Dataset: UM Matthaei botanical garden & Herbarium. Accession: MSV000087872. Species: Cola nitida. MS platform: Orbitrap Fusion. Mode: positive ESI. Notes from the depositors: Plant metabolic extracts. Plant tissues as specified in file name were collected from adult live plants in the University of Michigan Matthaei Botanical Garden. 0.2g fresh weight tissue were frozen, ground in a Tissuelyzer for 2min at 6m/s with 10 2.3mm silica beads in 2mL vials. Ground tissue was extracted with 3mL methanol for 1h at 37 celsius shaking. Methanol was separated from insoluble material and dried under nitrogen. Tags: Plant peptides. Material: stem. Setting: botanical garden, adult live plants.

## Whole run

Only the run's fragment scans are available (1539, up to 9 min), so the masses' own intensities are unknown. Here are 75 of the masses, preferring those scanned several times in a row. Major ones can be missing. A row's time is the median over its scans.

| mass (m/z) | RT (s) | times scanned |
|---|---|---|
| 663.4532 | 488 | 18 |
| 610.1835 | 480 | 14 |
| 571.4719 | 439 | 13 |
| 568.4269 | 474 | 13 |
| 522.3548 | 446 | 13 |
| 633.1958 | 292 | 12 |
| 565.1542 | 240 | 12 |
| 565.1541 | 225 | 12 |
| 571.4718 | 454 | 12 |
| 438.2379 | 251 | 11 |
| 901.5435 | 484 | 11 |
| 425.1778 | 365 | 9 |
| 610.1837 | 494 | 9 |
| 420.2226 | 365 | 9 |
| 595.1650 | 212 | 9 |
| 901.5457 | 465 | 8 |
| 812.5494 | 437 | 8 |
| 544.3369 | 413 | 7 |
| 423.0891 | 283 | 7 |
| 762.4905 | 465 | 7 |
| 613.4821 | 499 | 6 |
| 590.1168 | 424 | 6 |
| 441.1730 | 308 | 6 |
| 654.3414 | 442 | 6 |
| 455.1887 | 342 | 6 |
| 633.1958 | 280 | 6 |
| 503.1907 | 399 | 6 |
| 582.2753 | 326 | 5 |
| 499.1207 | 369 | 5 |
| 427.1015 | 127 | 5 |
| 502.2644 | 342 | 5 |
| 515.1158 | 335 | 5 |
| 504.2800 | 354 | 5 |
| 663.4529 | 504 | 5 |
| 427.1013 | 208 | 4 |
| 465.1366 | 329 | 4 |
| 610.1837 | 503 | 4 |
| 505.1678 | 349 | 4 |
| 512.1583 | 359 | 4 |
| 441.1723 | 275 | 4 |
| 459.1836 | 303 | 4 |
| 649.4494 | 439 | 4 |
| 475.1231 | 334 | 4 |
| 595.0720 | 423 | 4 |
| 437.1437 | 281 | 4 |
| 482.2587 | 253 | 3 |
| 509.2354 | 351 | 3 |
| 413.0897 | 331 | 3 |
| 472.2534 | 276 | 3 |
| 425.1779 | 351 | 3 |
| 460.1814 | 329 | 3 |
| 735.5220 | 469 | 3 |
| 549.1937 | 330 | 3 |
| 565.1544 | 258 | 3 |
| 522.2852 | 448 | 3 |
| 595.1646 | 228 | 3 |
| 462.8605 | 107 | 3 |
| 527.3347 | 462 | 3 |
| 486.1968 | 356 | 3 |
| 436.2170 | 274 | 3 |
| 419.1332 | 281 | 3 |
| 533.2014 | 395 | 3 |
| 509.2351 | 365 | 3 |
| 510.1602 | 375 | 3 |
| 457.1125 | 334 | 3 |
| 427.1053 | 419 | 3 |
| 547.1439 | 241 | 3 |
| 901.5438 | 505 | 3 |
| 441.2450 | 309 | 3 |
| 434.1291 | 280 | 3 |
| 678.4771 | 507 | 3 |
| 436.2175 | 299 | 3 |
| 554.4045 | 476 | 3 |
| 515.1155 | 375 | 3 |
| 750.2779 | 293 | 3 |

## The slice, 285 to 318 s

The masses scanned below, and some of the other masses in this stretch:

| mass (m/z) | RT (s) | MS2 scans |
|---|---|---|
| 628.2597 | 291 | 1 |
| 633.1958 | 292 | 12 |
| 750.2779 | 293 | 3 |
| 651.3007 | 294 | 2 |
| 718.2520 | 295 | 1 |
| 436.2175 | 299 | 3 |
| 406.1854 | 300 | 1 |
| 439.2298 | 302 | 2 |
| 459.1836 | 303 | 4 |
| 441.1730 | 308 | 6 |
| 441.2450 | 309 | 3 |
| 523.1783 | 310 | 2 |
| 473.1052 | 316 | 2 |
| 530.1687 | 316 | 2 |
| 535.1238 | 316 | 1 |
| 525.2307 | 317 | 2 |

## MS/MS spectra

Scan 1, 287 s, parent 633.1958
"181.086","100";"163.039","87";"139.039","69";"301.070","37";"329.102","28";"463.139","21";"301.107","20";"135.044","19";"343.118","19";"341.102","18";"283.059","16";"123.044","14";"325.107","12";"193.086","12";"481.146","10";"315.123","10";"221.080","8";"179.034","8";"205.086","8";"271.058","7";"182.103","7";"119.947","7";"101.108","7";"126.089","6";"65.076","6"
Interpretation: Peaks explained: 463.139 C26H23O8+, 329.102 C18H17O6+, 301.070 C16H13O6+, 181.086 C10H13O3+, 163.039 C9H7O3+, 139.039 C7H7O3+. C34H33O12+; most likely C34H32O12 as [M+H]+. No structure assigned. Estimated probability 0.96.

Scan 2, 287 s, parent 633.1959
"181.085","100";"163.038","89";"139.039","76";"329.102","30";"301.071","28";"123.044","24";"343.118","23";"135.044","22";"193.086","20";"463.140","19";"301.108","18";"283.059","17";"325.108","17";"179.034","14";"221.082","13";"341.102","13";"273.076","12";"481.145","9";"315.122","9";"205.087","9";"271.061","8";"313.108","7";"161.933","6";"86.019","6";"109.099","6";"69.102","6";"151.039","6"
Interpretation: C34H33O12+; most likely C34H32O12 as [M+H]+. No structure assigned. Estimated probability 0.97.

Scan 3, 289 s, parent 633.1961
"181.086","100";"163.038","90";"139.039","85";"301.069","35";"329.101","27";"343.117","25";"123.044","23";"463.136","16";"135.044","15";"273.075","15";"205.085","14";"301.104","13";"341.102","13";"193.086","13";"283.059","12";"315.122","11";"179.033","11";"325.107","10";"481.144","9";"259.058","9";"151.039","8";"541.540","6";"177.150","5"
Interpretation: Fragment formulas: 181.086 C10H13O3+, 163.038 C9H7O3+, 139.039 C7H7O3+. C34H33O12+; most likely C34H32O12 as [M+H]+. No structure assigned. Estimated probability 0.97.

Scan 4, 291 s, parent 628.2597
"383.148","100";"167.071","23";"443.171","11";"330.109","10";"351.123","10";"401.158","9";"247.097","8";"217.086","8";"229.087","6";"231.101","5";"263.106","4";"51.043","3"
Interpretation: Best ion formula, uncertain: C29H42NO14+. A better scan would help confirm this. Much of the strong signal is not assigned to this ion.

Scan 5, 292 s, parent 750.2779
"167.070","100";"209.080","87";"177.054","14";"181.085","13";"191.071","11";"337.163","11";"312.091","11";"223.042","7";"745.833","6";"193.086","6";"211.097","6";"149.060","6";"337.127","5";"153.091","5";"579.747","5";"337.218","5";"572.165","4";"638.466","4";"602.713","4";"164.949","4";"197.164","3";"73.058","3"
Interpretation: Best ion formula, uncertain: C32H48NO19+. A better scan would help confirm this. Estimated probability 0.66.

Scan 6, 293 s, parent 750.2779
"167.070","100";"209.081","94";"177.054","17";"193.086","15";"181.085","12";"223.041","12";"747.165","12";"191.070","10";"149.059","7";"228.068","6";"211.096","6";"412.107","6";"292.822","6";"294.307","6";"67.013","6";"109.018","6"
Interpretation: Best ion formula, uncertain: C32H48NO19+. A better scan would help confirm this. Estimated probability 0.51.

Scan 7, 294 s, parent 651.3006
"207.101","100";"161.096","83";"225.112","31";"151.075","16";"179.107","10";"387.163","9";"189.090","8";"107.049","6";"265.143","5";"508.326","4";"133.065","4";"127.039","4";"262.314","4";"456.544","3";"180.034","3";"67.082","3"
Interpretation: Best ion formula, uncertain: C31H48NaO13+. This ion alone may not settle the call. Estimated probability 0.74.

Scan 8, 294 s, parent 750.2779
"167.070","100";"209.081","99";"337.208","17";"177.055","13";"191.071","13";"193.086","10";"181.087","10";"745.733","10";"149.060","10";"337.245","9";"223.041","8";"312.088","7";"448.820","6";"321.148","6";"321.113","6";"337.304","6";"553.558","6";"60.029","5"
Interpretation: Ranked ion formulas (unconfirmed): C39H44NO14+ 0.12.

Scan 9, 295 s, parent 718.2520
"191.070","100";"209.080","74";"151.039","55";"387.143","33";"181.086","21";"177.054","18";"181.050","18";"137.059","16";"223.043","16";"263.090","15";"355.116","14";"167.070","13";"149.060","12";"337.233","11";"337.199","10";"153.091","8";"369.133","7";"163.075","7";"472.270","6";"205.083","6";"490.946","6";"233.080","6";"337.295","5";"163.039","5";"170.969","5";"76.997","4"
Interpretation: Best ion formula, uncertain: C29H45NNaO18+. This ion alone may not settle the call. Estimated probability 0.88.

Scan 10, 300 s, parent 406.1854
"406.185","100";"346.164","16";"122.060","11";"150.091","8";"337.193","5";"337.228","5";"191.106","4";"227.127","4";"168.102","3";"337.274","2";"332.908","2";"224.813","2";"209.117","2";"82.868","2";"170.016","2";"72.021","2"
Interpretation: Assigned ions: 346.164 C19H24NO5+, 191.106 C12H15O2+, 150.091 C9H12NO+, 122.060 C7H8NO+. C21H28NO7+; most likely C21H27NO7 as [M+H]+. No structure assigned. Estimated probability 0.82.
Chance of each structure for C21H27NO7 [M+H]+:
  Clivoline, C=CC1=CC(C)C(C)(OC(C)=O)C(=O)OCC2=CCN(C)CCC(OC1=O)C2=O (0.29)
  something else (0.71)

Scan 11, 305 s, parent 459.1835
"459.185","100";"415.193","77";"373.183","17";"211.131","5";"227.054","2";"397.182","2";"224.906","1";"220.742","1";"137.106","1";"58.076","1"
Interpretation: Assigned product ions: 415.193 C18H32NaO9+, 373.183 C16H30NaO8+, 211.131 C10H20NaO3+. C19H32NaO11+; most likely C19H32O11 as [M+Na]+. No structure assigned. Estimated probability 0.87.

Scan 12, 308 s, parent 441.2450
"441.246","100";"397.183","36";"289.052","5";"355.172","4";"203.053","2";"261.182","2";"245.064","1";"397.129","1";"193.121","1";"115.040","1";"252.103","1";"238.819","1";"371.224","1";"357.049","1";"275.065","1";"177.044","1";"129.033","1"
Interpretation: Peaks explained: 397.183 C18H30NaO8+, 355.172 C16H28NaO7+, 261.182 C15H26NaO2+, 203.053 C6H12NaO6+. C21H38NaO8+; most likely C21H38O8 as [M+Na]+. No structure assigned. Estimated probability 0.87.

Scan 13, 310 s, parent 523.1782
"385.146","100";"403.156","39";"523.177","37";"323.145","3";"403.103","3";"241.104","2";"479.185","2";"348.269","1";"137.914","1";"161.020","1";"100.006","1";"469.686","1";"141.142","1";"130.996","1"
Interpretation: Fragments: 403.156 C16H28NaO10+, 385.146 C16H26NaO9+. Best ion formula, uncertain: C23H32NaO12+. Estimated probability 0.77.

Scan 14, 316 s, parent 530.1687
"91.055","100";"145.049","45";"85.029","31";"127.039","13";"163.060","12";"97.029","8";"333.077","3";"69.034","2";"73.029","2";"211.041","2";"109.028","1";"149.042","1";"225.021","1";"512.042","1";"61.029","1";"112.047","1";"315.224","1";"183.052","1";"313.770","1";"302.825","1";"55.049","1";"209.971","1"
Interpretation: Ranked ion formulas (unconfirmed): C23H32NO11S+ 0.77. If C23H32NO11S+: assigned product ions: 145.049 C6H9O4+, 91.055 C7H7+.

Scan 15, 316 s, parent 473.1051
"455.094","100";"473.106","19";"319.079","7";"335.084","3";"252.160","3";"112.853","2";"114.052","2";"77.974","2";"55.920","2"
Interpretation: Peaks explained: 455.094 C21H20NaO10+, 319.079 C14H16NaO7+. Best ion formula, uncertain: C21H22NaO11+. Estimated probability 0.76.

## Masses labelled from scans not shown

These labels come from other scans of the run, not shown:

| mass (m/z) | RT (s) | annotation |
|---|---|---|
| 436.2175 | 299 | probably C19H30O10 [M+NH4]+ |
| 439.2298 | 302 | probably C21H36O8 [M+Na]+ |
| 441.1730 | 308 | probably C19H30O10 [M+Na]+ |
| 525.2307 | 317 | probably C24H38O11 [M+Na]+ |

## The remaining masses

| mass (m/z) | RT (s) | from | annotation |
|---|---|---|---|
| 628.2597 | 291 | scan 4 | tentatively C29H42NO14+ (the spectrum may be mixed) |
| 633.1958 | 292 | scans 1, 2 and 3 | probably C34H32O12 [M+H]+ |
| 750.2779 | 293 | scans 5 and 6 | tentatively C32H48NO19+ |
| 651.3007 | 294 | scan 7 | tentatively C31H48NaO13+ |
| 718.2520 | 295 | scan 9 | tentatively C29H45NNaO18+ |
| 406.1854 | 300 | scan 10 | probably C21H27NO7 [M+H]+ |
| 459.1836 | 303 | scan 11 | probably C19H32O11 [M+Na]+ |
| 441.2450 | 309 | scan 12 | probably C21H38O8 [M+Na]+ |
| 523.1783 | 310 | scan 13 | tentatively C23H32NaO12+ |
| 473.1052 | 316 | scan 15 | tentatively C21H22NaO11+ |
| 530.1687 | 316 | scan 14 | not assigned |
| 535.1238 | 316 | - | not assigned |